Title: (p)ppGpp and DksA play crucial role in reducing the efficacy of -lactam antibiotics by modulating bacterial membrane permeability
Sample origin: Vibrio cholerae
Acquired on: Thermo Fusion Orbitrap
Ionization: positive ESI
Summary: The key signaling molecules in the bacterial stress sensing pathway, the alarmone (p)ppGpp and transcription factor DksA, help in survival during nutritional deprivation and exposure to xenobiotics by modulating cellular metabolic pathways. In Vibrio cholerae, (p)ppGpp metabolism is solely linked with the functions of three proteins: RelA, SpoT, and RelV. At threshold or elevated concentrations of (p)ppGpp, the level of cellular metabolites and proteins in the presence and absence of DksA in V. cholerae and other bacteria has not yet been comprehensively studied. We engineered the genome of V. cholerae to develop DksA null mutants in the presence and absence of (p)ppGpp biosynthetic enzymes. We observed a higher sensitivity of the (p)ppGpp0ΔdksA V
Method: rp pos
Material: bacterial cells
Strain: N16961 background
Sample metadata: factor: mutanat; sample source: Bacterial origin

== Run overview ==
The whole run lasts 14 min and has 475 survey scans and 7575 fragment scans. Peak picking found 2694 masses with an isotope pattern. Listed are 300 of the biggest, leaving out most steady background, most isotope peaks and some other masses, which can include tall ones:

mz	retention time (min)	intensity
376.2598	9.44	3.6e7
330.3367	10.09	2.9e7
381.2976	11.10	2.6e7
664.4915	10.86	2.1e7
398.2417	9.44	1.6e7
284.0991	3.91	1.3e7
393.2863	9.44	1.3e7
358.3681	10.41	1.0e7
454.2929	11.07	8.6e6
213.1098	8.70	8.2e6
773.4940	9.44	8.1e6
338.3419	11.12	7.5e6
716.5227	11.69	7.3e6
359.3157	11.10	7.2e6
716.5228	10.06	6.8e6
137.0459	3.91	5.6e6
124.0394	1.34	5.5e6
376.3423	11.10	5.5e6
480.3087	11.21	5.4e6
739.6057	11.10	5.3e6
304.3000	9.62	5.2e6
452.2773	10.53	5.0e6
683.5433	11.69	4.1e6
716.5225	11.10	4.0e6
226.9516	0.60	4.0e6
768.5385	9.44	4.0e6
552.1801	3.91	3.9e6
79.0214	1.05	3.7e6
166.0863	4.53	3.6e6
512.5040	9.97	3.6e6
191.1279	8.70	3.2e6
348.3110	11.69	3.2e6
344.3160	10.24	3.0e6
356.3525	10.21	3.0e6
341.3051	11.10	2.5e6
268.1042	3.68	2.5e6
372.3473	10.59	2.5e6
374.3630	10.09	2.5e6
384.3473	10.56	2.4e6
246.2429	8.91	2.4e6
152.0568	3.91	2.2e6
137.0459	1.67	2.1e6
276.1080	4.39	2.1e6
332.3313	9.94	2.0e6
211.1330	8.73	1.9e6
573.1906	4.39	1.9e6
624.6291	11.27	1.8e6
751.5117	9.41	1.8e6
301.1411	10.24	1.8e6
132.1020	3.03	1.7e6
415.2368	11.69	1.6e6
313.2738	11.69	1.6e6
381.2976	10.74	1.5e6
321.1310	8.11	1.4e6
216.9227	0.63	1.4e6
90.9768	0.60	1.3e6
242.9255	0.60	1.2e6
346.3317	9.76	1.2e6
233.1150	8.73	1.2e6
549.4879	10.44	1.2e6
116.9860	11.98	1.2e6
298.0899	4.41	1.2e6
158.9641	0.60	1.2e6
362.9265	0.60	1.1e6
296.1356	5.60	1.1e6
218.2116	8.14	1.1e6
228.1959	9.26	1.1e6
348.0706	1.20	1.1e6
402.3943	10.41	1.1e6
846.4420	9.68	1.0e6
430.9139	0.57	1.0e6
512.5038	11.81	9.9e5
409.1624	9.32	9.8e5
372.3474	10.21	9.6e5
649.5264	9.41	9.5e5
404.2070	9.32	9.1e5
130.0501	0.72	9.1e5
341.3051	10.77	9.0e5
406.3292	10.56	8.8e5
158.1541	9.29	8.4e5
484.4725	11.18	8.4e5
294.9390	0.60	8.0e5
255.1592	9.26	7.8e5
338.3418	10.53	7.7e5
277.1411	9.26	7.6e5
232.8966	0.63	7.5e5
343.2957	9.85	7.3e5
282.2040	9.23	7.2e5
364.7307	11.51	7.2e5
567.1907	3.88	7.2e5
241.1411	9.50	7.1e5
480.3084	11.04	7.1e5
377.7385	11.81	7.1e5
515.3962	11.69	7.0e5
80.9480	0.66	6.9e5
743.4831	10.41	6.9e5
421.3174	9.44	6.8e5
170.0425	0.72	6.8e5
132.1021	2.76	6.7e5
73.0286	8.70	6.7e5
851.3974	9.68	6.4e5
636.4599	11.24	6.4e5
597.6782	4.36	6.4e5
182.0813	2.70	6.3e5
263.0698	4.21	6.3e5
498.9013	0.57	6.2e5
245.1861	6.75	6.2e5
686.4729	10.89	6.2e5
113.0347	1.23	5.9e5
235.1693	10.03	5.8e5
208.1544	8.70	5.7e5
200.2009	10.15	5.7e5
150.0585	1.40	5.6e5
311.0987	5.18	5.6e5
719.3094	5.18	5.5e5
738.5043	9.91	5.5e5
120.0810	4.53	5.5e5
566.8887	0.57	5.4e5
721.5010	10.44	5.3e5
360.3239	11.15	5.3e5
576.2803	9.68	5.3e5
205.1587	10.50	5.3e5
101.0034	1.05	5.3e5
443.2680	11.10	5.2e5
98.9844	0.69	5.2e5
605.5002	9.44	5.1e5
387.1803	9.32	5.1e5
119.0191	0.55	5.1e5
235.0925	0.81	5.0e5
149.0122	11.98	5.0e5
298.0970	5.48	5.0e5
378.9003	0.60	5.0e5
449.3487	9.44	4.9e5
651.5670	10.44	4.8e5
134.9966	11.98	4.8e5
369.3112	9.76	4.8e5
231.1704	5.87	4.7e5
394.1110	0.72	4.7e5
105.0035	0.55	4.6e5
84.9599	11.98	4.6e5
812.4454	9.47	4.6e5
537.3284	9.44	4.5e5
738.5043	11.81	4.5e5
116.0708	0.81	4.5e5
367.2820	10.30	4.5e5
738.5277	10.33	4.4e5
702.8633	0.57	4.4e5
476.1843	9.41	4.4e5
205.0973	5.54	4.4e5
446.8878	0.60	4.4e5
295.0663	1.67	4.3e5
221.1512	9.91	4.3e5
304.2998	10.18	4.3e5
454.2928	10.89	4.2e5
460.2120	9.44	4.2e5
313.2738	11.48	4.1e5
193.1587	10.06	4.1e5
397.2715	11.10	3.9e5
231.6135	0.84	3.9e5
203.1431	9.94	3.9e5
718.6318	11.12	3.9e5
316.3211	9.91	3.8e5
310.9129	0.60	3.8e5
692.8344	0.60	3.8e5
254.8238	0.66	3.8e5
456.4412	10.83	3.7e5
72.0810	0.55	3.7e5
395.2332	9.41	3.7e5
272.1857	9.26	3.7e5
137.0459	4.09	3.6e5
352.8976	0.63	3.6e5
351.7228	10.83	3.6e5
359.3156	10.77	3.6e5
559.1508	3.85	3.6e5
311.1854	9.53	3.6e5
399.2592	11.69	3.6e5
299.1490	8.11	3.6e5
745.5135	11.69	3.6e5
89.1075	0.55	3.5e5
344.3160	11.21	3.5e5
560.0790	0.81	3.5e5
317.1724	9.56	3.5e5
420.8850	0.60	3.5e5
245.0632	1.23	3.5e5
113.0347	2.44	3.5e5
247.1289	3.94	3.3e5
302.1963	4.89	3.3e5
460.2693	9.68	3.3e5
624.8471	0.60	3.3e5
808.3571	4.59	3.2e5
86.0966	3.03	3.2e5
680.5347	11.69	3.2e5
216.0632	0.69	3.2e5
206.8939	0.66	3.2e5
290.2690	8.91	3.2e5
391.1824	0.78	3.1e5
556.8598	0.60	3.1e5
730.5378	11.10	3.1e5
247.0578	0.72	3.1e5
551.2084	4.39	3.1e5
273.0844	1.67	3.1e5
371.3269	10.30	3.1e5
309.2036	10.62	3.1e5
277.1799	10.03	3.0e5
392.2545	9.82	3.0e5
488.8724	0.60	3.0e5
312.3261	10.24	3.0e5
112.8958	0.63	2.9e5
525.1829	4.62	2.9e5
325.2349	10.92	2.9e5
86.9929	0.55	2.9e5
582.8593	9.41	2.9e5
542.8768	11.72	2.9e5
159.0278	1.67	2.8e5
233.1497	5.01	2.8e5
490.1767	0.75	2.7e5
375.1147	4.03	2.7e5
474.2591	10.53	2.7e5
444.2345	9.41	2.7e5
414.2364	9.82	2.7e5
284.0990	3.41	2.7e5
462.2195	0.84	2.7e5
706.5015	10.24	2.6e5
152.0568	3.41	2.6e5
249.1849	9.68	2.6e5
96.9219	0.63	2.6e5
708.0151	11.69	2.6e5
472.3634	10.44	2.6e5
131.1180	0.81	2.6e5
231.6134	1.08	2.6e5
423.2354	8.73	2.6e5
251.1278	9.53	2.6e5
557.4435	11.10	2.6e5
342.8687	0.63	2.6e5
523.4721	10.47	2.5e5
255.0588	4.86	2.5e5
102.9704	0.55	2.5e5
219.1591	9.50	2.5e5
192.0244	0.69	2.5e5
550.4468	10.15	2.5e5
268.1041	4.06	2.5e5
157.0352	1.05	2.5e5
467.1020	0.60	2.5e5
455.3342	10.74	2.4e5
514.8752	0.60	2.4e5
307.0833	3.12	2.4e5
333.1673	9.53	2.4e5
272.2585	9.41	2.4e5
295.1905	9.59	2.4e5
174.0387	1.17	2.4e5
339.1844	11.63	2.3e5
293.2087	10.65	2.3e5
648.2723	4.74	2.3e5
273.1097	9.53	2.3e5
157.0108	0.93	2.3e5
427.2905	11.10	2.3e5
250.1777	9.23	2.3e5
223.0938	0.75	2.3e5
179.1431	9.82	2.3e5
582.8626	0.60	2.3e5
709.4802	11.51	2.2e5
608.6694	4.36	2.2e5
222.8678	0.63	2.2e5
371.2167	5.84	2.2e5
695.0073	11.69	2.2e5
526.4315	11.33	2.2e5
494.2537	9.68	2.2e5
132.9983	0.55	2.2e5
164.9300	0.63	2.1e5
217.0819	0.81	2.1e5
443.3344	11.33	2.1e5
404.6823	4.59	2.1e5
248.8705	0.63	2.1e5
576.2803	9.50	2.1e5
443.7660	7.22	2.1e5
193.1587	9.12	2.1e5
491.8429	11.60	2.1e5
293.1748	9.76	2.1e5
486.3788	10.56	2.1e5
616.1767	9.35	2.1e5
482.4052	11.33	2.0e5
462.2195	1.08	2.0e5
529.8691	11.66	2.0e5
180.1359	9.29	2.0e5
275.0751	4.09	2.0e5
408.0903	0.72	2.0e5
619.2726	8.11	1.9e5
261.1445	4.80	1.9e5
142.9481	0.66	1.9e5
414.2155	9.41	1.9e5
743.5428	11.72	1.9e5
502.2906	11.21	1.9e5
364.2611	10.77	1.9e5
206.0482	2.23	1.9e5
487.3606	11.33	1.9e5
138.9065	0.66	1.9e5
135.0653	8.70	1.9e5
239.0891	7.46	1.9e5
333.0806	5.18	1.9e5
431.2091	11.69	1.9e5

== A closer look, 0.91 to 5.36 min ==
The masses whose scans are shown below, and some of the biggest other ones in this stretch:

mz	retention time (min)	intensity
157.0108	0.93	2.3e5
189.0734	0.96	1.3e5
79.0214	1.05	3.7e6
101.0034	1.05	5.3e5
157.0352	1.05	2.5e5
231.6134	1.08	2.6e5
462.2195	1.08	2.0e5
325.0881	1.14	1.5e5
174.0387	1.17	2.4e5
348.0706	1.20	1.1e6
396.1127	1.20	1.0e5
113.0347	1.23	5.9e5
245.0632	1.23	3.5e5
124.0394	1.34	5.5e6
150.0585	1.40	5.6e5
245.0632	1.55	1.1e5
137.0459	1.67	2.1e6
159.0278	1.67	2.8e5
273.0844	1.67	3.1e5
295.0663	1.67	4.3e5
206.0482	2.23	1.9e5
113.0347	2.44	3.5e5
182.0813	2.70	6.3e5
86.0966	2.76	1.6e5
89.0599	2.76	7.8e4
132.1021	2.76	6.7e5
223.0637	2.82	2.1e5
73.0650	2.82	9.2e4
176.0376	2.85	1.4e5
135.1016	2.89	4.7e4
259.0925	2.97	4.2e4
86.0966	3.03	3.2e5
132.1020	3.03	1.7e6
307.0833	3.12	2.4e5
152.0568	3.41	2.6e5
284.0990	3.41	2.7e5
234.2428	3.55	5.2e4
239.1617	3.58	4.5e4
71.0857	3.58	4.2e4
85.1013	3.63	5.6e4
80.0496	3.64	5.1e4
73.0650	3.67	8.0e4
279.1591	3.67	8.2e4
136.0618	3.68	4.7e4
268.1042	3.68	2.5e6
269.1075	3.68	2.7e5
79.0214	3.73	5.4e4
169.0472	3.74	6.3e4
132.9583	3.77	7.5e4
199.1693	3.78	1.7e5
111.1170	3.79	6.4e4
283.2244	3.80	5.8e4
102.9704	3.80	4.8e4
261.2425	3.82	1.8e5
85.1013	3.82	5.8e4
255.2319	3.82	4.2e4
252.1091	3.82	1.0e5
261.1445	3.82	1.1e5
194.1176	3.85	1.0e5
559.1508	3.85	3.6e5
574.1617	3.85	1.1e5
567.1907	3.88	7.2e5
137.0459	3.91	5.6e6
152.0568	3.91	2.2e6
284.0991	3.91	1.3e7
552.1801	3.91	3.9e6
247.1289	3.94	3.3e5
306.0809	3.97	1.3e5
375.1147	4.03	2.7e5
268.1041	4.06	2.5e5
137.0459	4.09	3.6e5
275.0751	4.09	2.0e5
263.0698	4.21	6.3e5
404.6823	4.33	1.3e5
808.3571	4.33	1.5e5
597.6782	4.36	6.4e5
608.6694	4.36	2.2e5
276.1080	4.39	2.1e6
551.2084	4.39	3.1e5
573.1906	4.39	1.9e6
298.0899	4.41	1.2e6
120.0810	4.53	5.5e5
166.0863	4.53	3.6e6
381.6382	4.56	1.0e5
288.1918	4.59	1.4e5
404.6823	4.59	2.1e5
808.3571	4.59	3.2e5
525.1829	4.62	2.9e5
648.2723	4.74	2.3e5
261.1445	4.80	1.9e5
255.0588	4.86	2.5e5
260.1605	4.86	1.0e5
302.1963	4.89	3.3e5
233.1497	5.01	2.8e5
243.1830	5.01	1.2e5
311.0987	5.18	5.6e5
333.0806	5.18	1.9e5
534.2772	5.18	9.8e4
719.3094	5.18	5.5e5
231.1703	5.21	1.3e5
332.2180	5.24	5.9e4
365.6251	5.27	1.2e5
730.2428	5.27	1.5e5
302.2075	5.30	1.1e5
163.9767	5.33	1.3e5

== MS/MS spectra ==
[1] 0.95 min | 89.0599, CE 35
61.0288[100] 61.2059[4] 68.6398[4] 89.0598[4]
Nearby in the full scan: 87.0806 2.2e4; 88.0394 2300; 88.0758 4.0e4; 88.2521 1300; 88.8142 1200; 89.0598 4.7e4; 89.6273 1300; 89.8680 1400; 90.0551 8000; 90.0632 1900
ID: Likely formula C4H8O2 ([M+H]+, ion C4H9O2+). This scan alone may not settle the call.
Chance of each structure for C4H8O2 [M+H]+:
Ethyl acetate, CCOC(C)=O: 0.45
Isopropyl formate, CC(C)OC=O: 0.10
not listed: 0.45
Peaks:
m/z 89.0598 C4H9O2+ precursor
m/z 61.0288 C2H5O2+

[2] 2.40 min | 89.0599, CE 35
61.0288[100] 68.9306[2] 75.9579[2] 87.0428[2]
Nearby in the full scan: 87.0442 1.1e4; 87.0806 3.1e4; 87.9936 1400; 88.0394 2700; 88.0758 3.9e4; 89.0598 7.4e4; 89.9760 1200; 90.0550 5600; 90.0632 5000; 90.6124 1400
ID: Likely formula C4H8O2 ([M+H]+, ion C4H9O2+).
Chance of each structure for C4H8O2 [M+H]+:
Ethyl acetate, CCOC(C)=O: 0.24
1,4-Dioxane, C1COCCO1: 0.16
1-ethoxyethenolate, C=C(O)OCC: 0.06
not listed: 0.54
Peaks:
m/z 61.0288 C2H5O2+

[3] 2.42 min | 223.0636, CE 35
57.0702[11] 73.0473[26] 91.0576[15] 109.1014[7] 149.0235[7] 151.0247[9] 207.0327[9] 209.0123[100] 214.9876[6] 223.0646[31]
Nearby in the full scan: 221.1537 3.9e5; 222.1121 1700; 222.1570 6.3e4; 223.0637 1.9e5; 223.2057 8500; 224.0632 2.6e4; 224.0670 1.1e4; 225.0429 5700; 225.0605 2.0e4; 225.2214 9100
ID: Reads as metal adduct ion.

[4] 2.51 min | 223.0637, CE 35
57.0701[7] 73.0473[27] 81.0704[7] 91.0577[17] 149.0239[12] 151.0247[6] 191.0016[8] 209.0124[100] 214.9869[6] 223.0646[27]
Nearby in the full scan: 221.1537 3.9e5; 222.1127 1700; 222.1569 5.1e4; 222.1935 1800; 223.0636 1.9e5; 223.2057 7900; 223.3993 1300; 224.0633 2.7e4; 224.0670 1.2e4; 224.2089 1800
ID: Low-mass fragments fit 81.0704 C6H9+, 57.0701 C4H9+. No formula scored well. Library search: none.

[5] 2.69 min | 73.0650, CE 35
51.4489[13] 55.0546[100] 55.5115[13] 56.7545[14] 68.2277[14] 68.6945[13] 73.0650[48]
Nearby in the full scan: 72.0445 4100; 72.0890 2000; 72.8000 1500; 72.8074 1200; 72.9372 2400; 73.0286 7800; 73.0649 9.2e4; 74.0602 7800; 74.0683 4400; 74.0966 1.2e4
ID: Composition C4H9O+; not identified further. This scan alone may not settle the call.
Chance of each structure for C4H8O [M+H]+:
2-methylpropanal, CC(C)C=O: 0.33
Butanone, CCC(C)=O: 0.12
Butanal, CCCC=O: 0.09
not listed: 0.46
Peaks:
m/z 73.0650 C4H9O+ precursor
m/z 55.0546 C4H7+

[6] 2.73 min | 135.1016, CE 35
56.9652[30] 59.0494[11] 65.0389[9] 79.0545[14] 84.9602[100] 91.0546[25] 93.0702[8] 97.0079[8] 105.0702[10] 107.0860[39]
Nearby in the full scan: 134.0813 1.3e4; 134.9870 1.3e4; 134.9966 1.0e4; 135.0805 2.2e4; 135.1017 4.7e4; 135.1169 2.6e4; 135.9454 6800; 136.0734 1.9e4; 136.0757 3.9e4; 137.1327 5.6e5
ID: Tentative composition C6H15O3+. Some main peaks are unassigned, so the spectrum may be mixed. The spectrum may be mixed.

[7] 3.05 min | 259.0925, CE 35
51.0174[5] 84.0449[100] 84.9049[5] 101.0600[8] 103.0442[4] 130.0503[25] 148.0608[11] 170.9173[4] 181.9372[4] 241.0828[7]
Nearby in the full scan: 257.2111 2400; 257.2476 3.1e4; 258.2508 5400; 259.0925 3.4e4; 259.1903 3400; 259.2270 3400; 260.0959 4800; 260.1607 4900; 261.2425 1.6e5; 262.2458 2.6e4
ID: Composition C10H15N2O6+; not identified further. Class: Carboxylic acids and derivatives.
Chance of each structure:
.gamma.-Glutamyl-L-glutamic Acid, NC(CCC(=O)NC(CCC(=O)O)C(=O)O)C(=O)O as [M+H-H2O]+: 0.16
PyroGlu-Glu, O=C(O)CCC(NC(=O)C1CCC(=O)N1)C(=O)O as [M+H]+: 0.10
not listed: 0.74
Peaks:
m/z 241.0828 C10H13N2O5+
m/z 148.0608 C5H10NO4+
m/z 130.0503 C5H8NO3+
m/z 101.0600 C5H9O2+
m/z 84.0449 C4H6NO+

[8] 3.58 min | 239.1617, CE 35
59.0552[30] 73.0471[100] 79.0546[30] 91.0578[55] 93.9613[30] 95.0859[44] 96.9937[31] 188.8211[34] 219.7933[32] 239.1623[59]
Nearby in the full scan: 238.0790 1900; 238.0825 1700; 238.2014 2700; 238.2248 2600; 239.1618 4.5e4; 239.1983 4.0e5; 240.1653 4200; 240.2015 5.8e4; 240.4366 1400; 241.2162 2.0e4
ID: Reads as siloxane background ion. This scan alone may not settle the call. The spectrum may be mixed.

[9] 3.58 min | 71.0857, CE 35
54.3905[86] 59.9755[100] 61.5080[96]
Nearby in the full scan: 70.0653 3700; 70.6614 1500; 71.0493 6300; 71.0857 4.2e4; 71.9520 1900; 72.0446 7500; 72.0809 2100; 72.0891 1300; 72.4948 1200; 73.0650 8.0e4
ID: Composition C5H11+; not identified further. May be an in-source fragment. Some main peaks are unassigned, so the spectrum may be mixed.

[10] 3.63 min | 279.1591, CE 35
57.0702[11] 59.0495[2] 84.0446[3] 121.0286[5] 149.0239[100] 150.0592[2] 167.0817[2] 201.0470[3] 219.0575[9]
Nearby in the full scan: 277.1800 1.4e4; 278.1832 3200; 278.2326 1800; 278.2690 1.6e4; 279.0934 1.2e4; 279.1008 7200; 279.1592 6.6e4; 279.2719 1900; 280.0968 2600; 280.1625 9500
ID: Likely Dibutyl phthalate, CCCCOC(=O)c1ccccc1C(=O)OCCCC or a close isomer (C16H22O4, [M+H]+). Class: Benzene and substituted derivatives.
Peaks:
m/z 149.0239 C8H5O3+
m/z 121.0286 C7H5O2+
m/z 57.0702 C4H9+

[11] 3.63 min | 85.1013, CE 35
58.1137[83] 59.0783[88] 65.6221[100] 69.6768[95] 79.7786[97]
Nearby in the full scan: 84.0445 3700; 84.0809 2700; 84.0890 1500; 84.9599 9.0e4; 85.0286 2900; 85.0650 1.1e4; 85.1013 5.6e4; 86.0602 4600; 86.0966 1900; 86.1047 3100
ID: Tentative composition C6H13+. This scan alone may not settle the call. Some main peaks are unassigned, so the spectrum may be mixed. The spectrum may be mixed.

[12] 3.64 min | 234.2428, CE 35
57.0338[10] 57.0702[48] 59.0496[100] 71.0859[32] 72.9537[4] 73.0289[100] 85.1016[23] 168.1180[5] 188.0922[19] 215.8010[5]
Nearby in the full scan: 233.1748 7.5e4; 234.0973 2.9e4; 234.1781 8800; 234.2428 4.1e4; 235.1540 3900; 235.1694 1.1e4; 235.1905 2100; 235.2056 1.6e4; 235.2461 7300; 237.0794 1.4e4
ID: Likely formula C13H28O2 ([M+NH4]+, ion C13H32NO2+). Class: Organooxygen compounds.
Peaks:
m/z 85.1016 C6H13+
m/z 71.0859 C5H11+
m/z 59.0496 C3H7O+
m/z 57.0702 C4H9+
m/z 57.0338 C3H5O+

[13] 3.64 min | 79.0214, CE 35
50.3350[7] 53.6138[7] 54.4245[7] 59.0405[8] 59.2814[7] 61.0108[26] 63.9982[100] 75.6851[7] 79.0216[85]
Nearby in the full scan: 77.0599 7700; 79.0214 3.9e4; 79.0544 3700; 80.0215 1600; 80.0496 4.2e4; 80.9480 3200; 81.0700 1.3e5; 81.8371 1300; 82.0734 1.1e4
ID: Likely formula C2H6OS ([M+H]+, ion C2H7OS+).
Chance of each structure for C2H6OS [M+H]+:
Dimethyl sulfoxide, C[S+](C)[O-]: 0.38
2-Mercaptoethanol, OCCS: 0.09
1-sulfanylethanol, CC(O)S: 0.05
not listed: 0.48
Peaks:
m/z 79.0216 C2H7OS+ precursor
m/z 61.0108 C2H5S+

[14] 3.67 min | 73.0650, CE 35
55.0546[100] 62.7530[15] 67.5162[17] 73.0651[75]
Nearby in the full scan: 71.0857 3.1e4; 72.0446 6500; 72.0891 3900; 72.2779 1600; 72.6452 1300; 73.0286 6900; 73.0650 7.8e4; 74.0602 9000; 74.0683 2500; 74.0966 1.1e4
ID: Composition C4H9O+; not identified further. This scan alone may not settle the call.
Chance of each structure for C4H8O [M+H]+:
2-methylpropanal, CC(C)C=O: 0.13
Butanone, CCC(C)=O: 0.07
Butanal, CCCC=O: 0.03
not listed: 0.77
Peaks:
m/z 73.0651 C4H9O+ precursor
m/z 55.0546 C4H7+

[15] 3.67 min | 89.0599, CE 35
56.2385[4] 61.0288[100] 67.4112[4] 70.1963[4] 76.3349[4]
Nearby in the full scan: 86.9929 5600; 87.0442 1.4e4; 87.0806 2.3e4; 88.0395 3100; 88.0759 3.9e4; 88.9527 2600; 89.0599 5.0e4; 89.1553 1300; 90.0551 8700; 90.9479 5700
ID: Likely formula C4H8O2 ([M+H]+, ion C4H9O2+). This scan alone may not settle the call.
Chance of each structure for C4H8O2 [M+H]+:
Ethyl acetate, CCOC(C)=O: 0.42
Isopropyl formate, CC(C)OC=O: 0.07
1,3-Dioxane, C1COCOC1: 0.03
not listed: 0.48
Peaks:
m/z 61.0288 C2H5O2+

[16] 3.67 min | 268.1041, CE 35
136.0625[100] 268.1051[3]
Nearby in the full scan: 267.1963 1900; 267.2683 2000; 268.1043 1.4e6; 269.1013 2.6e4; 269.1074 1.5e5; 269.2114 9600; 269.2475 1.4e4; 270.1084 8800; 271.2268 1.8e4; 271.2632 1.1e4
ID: Likely formula C10H13N5O4 ([M+H]+, ion C10H14N5O4+). This scan alone may not settle the call.
Chance of each structure for C10H13N5O4 [M+H]+:
Adenosine, Nc1ncnc2c1ncn2C1OC(CO)C(O)C1O: 0.31
2-(hydroxymethyl)-5-(2-imino-1H-purin-9-yl)oxolane-3,4-diol, N=c1nc2c(c[nH]1)ncn2C1OC(CO)C(O)C1O: 0.04
not listed: 0.65
Peaks:
m/z 268.1051 C10H14N5O4+ precursor
m/z 136.0625 C5H6N5+

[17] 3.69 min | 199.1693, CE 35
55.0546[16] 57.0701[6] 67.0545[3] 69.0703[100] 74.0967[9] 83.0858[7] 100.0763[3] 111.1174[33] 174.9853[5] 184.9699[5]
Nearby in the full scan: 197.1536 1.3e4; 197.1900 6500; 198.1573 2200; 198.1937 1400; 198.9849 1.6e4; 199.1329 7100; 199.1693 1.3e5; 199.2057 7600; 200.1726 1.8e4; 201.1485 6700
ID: Likely formula C12H22O2 ([M+H]+, ion C12H23O2+).
Peaks:
m/z 111.1174 C8H15+
m/z 83.0858 C6H11+
m/z 69.0703 C5H9+
m/z 57.0701 C4H9+
m/z 55.0546 C4H7+

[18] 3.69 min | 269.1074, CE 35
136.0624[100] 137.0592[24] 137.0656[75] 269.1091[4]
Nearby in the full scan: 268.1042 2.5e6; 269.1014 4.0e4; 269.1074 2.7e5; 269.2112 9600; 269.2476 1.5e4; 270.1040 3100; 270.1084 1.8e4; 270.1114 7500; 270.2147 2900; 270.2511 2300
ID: Likely formula C10H13N5O4 ([M+H]+, ion C10H14N5O4+). The selected precursor is its M+1 isotope peak.

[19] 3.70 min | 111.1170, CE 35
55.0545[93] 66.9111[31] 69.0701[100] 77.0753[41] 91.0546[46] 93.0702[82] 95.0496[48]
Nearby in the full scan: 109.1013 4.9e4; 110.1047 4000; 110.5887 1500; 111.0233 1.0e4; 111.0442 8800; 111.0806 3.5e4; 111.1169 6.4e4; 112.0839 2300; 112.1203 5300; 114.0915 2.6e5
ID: Composition C8H15+; not identified further.

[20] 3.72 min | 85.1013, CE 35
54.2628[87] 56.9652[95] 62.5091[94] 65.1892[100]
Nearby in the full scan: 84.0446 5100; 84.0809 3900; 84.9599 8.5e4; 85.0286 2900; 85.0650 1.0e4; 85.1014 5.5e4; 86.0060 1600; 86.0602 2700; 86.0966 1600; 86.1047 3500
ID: Tentative composition C6H13+. This scan alone may not settle the call. Some main peaks are unassigned, so the spectrum may be mixed. The spectrum may be mixed.

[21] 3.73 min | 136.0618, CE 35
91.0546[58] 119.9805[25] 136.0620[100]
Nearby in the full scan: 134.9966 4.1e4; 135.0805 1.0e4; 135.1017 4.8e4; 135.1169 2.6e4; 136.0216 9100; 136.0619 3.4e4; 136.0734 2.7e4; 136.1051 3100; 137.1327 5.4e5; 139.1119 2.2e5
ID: Comes out with scan 16, which has this ion among its fragments, so it may be a piece formed before the scan. Going by this scan only: Composition C5H6N5+; not identified further. This scan alone may not settle the call. The spectrum may be mixed.

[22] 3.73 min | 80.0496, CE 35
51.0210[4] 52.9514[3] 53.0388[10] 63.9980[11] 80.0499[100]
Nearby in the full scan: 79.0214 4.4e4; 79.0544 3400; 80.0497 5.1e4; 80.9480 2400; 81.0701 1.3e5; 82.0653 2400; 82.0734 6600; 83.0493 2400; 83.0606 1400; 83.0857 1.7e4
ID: Tentative composition C5H6N+.

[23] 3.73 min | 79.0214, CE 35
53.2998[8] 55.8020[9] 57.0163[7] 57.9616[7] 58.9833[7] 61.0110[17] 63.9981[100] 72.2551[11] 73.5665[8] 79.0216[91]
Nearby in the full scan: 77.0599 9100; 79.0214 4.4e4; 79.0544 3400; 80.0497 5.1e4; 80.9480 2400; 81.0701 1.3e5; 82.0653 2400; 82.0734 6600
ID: Tentative composition C2H7OS+.
Chance of each structure for C2H6OS [M+H]+:
Dimethyl sulfoxide, C[S+](C)[O-]: 0.10
2-Mercaptoethanol, OCCS: 0.04
not listed: 0.86
Peaks:
m/z 79.0216 C2H7OS+ precursor
m/z 61.0110 C2H5S+

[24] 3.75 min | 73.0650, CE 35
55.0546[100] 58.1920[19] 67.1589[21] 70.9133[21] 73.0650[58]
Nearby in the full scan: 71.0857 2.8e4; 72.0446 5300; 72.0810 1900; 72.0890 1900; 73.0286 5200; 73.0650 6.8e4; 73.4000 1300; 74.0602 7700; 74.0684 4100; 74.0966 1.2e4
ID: Composition C4H9O+; not identified further. This scan alone may not settle the call.
Chance of each structure for C4H8O [M+H]+:
2-methylpropanal, CC(C)C=O: 0.13
Butanone, CCC(C)=O: 0.06
not listed: 0.81
Peaks:
m/z 73.0650 C4H9O+ precursor
m/z 55.0546 C4H7+

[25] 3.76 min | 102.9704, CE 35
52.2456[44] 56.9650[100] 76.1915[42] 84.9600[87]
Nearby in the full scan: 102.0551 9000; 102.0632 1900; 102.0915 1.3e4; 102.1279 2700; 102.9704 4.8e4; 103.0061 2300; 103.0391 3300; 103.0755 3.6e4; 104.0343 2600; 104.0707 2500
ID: Reads as inorganic or metal-containing ion.

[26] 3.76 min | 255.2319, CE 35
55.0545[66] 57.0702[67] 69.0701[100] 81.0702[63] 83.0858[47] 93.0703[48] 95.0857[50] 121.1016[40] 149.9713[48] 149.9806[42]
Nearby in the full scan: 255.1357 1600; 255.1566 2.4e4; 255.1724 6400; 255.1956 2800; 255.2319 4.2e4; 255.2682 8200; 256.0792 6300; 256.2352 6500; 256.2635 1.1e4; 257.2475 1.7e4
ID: Likely formula C16H30O2 ([M+H]+, ion C16H31O2+). The spectrum may be mixed.
Peaks:
m/z 121.1016 C9H13+
m/z 95.0857 C7H11+
m/z 93.0703 C7H9+
m/z 83.0858 C6H11+
m/z 81.0702 C6H9+
m/z 69.0701 C5H9+
m/z 57.0702 C4H9+
m/z 55.0545 C4H7+

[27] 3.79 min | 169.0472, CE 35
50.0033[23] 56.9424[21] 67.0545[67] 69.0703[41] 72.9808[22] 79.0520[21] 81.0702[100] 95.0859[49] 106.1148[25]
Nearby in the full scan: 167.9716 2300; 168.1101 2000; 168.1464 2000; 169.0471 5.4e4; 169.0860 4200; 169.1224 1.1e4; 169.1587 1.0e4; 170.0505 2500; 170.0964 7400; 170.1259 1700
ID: Likely formula C6H10O4 ([M+Na]+, ion C6H10NaO4+). This scan alone may not settle the call.
Chance of each structure for C6H10O4 [M+Na]+:
adipic acid, O=C(O)CCCCC(=O)O: 0.34
2-Methylglutaric acid, CC(CCC(=O)O)C(=O)O: 0.04
3-Methylglutaric acid, CC(CC(=O)O)CC(=O)O: 0.03
2-ethylsuccinic acid, CCC(CC(=O)O)C(=O)O: 0.03
not listed: 0.56
Peaks:
m/z 67.0545 C5H7+

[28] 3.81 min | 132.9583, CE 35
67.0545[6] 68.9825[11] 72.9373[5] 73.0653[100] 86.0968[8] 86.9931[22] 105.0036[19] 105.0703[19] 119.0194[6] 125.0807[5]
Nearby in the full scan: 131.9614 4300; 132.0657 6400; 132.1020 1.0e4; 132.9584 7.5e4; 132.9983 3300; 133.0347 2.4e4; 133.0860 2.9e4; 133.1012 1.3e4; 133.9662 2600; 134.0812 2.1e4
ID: No formula scored well. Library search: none.

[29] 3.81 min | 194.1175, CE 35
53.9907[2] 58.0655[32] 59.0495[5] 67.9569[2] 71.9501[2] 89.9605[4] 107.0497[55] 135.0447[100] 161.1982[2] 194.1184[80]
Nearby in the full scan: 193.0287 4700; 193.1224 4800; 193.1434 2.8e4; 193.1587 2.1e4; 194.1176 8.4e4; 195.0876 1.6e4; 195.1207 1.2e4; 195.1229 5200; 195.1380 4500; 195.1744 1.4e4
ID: Tentatively (4-carboxyphenyl)methyl-trimethylazanium, C[N+](C)(C)Cc1ccc(C(=O)O)cc1 (C11H16NO2, [M]+).
Chance of each structure for C11H16NO2 [M]+:
(4-carboxyphenyl)methyl-trimethylazanium, C[N+](C)(C)Cc1ccc(C(=O)O)cc1: 0.56
(3-carboxyphenyl)methyl-trimethylazanium, C[N+](C)(C)Cc1cccc(C(=O)O)c1: 0.06
not listed: 0.38
Peaks:
m/z 194.1184 C11H16NO2+ precursor
m/z 135.0447 C8H7O2+
m/z 107.0497 C7H7O+
m/z 59.0495 C3H7O+
m/z 58.0655 C3H8N+

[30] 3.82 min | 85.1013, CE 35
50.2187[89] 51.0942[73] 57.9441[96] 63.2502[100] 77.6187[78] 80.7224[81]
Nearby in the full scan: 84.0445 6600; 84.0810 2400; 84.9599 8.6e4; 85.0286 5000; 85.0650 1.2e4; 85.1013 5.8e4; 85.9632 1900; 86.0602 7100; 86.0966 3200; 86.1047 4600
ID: Tentative composition C6H13+. This scan alone may not settle the call. Some main peaks are unassigned, so the spectrum may be mixed. The spectrum may be mixed.

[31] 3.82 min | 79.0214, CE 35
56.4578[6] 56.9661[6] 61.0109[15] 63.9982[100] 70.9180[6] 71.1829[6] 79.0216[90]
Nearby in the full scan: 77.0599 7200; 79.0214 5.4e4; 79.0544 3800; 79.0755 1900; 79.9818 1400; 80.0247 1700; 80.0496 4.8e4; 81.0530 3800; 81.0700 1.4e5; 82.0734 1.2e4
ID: Tentatively Dimethyl sulfoxide, C[S+](C)[O-] (C2H6OS, [M+H]+).
Chance of each structure for C2H6OS [M+H]+:
Dimethyl sulfoxide, C[S+](C)[O-]: 0.63
2-Mercaptoethanol, OCCS: 0.13
not listed: 0.24
Peaks:
m/z 79.0216 C2H7OS+ precursor
m/z 61.0109 C2H5S+

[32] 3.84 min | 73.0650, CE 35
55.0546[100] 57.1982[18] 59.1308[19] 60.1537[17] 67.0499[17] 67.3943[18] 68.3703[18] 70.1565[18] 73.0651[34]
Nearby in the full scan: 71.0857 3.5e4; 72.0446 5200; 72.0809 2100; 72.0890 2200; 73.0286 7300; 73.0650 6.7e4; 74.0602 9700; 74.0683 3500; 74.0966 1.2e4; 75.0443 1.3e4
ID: Tentative composition C4H9O+.

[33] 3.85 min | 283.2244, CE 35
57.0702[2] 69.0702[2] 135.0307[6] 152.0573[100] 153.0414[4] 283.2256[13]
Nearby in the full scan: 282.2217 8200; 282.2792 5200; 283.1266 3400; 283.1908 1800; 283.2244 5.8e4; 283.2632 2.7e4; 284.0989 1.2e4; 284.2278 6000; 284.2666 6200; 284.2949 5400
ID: Composition C15H32NaO3+; not identified further. Another ion of the same compound would help confirm this. Some main peaks are unassigned, so the spectrum may be mixed.

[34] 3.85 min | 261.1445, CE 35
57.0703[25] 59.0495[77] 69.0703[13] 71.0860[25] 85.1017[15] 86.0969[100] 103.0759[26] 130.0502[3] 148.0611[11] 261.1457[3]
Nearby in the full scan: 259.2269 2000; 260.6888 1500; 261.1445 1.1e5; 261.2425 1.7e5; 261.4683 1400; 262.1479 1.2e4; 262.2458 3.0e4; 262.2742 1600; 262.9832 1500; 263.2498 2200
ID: Likely formula C11H20N2O5 ([M+H]+, ion C11H21N2O5+). Class: Carboxylic acids and derivatives. The spectrum may be mixed.
Chance of each structure for C11H20N2O5 [M+H]+:
Isoleucylglutamate, CCC(C)C(N)C(=O)NC(CCC(=O)O)C(=O)O: 0.15
Leu-Glu, CC(C)CC(N)C(=O)NC(CCC(=O)O)C(=O)O: 0.14
not listed: 0.71
Peaks:
m/z 261.1457 C11H21N2O5+ precursor
m/z 148.0611 C5H10NO4+
m/z 103.0759 C5H11O2+
m/z 86.0969 C5H12N+
m/z 85.1017 C6H13+
m/z 71.0860 C5H11+
m/z 69.0703 C5H9+
m/z 59.0495 C3H7O+
m/z 57.0703 C4H9+

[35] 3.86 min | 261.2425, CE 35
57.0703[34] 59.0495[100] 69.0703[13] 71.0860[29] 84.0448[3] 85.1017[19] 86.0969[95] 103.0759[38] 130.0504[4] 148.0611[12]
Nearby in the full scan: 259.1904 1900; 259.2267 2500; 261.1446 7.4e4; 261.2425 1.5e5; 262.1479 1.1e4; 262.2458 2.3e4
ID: Low-mass fragments fit 103.0759 C5H11O2+, 85.1017 C6H13+, 71.0860 C5H11+, 59.0495 C3H7O+, 57.0703 C4H9+. No formula scored well. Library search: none.

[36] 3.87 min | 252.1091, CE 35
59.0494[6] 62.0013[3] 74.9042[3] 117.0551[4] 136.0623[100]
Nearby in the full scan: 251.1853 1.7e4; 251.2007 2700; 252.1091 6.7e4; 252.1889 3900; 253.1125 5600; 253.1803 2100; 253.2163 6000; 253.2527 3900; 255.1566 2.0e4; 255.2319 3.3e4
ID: Likely formula C10H13N5O3 ([M+H]+, ion C10H14N5O3+). Class: Purine nucleosides.
Chance of each structure for C10H13N5O3 [M+H]+:
Deoxyadenosine, Nc1ncnc2c1ncn2C1CC(O)C(CO)O1: 0.25
not listed: 0.75
Peaks:
m/z 136.0623 C5H6N5+
m/z 117.0551 C5H9O3+
m/z 59.0494 C3H7O+

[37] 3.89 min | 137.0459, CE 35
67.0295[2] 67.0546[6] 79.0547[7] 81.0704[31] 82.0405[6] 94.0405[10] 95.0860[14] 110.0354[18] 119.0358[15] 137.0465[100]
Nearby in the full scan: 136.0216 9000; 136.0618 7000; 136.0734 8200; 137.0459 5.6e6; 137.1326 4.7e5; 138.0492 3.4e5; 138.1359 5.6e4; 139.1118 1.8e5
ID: Composition C5H5N4O+; not identified further.

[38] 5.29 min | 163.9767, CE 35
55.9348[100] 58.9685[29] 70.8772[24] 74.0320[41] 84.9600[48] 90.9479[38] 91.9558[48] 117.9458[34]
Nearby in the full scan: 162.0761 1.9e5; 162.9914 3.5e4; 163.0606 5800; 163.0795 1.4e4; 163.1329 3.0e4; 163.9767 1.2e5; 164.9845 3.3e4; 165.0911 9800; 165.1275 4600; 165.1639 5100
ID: Reads as inorganic or metal-containing ion.

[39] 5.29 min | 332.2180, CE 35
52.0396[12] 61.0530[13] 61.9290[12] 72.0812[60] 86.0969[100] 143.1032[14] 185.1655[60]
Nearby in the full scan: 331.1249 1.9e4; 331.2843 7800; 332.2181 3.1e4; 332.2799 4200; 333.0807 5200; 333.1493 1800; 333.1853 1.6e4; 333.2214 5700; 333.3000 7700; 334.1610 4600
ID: Likely formula C15H29N3O5 ([M+H]+, ion C15H30N3O5+).
Peaks:
m/z 185.1655 C10H21N2O+
m/z 86.0969 C5H12N+
m/z 72.0812 C4H10N+

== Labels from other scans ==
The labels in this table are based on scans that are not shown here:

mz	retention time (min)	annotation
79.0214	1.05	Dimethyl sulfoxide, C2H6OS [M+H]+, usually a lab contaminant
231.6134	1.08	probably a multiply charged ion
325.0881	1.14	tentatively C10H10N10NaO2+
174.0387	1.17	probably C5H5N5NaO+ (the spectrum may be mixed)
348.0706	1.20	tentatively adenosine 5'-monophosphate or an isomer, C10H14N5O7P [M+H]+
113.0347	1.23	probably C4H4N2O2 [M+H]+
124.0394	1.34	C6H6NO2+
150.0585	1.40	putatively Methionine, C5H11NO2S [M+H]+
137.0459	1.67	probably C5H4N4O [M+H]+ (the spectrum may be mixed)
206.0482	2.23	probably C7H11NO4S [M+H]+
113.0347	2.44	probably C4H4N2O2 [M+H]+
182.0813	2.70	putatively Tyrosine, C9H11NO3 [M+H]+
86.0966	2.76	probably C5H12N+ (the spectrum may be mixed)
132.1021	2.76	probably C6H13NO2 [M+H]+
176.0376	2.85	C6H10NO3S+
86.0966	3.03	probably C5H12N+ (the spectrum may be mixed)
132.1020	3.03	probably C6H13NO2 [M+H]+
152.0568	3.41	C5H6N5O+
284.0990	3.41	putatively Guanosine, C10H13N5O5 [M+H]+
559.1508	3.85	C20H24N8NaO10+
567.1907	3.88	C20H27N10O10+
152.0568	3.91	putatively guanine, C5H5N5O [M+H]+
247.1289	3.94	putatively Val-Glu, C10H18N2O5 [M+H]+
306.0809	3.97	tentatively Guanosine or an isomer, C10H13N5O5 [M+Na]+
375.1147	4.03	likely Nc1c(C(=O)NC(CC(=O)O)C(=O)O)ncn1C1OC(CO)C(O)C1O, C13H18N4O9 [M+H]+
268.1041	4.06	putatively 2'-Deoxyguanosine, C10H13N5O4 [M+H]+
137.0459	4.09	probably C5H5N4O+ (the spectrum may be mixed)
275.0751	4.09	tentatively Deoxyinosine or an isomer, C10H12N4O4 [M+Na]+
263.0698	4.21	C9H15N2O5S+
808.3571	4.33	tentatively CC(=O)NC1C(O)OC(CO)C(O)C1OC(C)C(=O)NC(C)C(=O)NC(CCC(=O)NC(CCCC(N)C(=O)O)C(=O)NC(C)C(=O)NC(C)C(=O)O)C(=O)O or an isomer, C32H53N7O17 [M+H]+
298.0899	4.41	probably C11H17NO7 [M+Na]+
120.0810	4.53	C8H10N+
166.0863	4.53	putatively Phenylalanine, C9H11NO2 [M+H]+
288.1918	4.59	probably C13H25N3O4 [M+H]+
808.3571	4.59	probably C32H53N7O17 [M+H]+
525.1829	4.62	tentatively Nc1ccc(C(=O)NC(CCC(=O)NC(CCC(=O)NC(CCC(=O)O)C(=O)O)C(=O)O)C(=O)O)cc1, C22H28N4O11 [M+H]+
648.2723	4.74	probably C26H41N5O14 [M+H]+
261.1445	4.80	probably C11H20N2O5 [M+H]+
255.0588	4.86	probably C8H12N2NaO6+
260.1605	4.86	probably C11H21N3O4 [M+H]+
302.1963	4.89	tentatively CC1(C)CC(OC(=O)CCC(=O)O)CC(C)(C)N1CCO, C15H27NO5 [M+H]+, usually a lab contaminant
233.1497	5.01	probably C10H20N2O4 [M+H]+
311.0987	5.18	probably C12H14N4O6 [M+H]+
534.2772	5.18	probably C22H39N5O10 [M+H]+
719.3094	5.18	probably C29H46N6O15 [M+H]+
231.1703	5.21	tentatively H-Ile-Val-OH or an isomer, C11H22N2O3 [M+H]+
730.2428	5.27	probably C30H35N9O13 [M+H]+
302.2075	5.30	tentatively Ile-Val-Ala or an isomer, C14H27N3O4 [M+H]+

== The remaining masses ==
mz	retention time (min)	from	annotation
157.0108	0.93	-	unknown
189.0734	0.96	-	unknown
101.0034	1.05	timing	probably [M+Na]+ of the molecule that gives 79.0214 (Dimethyl sulfoxide), usually a lab contaminant
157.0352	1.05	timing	probably [2M+H]+ of the molecule that gives 79.0214 (Dimethyl sulfoxide), usually a lab contaminant
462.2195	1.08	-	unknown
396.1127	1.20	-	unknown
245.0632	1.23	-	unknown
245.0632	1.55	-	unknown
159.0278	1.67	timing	probably [M+Na]+ of the molecule that gives 137.0459 (C5H4N4O)
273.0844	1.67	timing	probably [2M+H]+ of the molecule that gives 137.0459 (C5H4N4O)
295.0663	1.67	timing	probably [2M+Na]+ of the molecule that gives 137.0459 (C5H4N4O)
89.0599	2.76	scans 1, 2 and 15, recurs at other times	probably C4H8O2 [M+H]+ (perhaps background, or a peak's tail)
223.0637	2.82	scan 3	probably a metal adduct ion
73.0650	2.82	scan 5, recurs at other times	probably C4H9O+ (perhaps background, or a peak's tail)
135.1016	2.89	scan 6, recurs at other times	tentatively C6H15O3+ (the spectrum may be mixed) (perhaps background, or a peak's tail)
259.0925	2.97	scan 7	C10H15N2O6+
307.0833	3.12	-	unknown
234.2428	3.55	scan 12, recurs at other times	probably C13H28O2 [M+NH4]+ (perhaps background, or a peak's tail)
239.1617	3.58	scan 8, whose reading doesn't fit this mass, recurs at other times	unknown (perhaps background, or a peak's tail)
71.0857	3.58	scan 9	probably C5H11+ (the spectrum may be mixed)
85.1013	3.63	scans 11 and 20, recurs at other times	tentatively C6H13+ (the spectrum may be mixed) (perhaps background, or a peak's tail)
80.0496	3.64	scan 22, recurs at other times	tentatively C5H6N+ (perhaps background, or a peak's tail)
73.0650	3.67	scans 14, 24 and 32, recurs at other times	probably C4H9O+ (perhaps background, or a peak's tail)
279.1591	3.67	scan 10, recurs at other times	likely Dibutyl phthalate or an isomer, C16H22O4 [M+H]+, usually a lab contaminant (perhaps background, or a peak's tail)
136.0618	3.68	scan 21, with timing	C5H6N5+, probably an in-source fragment of the molecule that gives 268.1042 (C10H13N5O4)
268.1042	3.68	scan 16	probably C10H13N5O4 [M+H]+
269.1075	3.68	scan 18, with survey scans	probably an isotope peak of 268.1042
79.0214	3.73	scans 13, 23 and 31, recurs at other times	tentatively Dimethyl sulfoxide, C2H6OS [M+H]+, usually a lab contaminant (perhaps background, or a peak's tail)
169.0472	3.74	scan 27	probably C6H10O4 [M+Na]+
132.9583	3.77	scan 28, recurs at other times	unknown (perhaps background, or a peak's tail)
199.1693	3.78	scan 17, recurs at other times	probably C12H22O2 [M+H]+ (perhaps background, or a peak's tail)
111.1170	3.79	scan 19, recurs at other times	probably C8H15+ (perhaps background, or a peak's tail)
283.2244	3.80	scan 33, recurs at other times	probably C15H32NaO3+ (the spectrum may be mixed) (perhaps background, or a peak's tail)
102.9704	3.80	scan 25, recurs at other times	probably an inorganic or metal-containing ion (perhaps background, or a peak's tail)
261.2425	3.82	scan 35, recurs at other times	unknown (perhaps background, or a peak's tail)
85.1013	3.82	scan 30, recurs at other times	tentatively C6H13+ (the spectrum may be mixed) (perhaps background, or a peak's tail)
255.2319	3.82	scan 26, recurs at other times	probably C16H30O2 [M+H]+ (the spectrum may be mixed) (perhaps background, or a peak's tail)
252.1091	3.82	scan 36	probably C10H13N5O3 [M+H]+
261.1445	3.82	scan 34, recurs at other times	probably C11H20N2O5 [M+H]+ (the spectrum may be mixed) (perhaps background, or a peak's tail)
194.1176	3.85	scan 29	tentatively (4-carboxyphenyl)methyl-trimethylazanium, C11H16NO2 [M]+, usually a lab contaminant
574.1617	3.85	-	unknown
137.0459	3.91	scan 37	probably C5H5N4O+
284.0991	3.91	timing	probably [M+H]+ of the molecule that gives 306.0809 (tentatively Guanosine or an isomer)
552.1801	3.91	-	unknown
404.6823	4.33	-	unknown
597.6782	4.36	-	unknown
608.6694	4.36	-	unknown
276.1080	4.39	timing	probably [M+H]+ of the molecule that gives 298.0899 (C11H17NO7)
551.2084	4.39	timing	probably [2M+H]+ of the molecule that gives 298.0899 (C11H17NO7)
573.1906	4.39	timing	probably [2M+Na]+ of the molecule that gives 298.0899 (C11H17NO7)
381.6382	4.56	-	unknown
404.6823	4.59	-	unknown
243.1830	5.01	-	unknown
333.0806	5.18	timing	probably [M+Na]+ of the molecule that gives 311.0987 (C12H14N4O6)
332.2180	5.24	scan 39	probably C15H29N3O5 [M+H]+
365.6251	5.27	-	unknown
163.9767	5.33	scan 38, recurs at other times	probably an inorganic or metal-containing ion (perhaps background, or a peak's tail)

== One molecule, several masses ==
- At 1.05 min, 3 masses probably come from one molecule, Dimethyl sulfoxide (C2H6OS), usually a lab contaminant: 79.0214 [M+H]+, 101.0034 [M+Na]+ and 157.0352 [2M+H]+.
- At 1.67 min, 4 masses probably come from one molecule, C5H4N4O: 137.0459 [M+H]+, 159.0278 [M+Na]+, 273.0844 [2M+H]+ and 295.0663 [2M+Na]+.
- At 3.68 min, 2 masses probably come from one molecule, C10H13N5O4: 268.1042 [M+H]+ and 136.0618 fragment.
- At 3.97 min, 2 masses probably come from one molecule, tentatively Guanosine or an isomer (C10H13N5O5): 306.0809 [M+Na]+ and 284.0991 [M+H]+.
- At 4.41 min, 4 masses probably come from one molecule, C11H17NO7: 298.0899 [M+Na]+, 276.1080 [M+H]+, 551.2084 [2M+H]+ and 573.1906 [2M+Na]+.
- At 5.18 min, 2 masses probably come from one molecule, C12H14N4O6: 311.0987 [M+H]+ and 333.0806 [M+Na]+.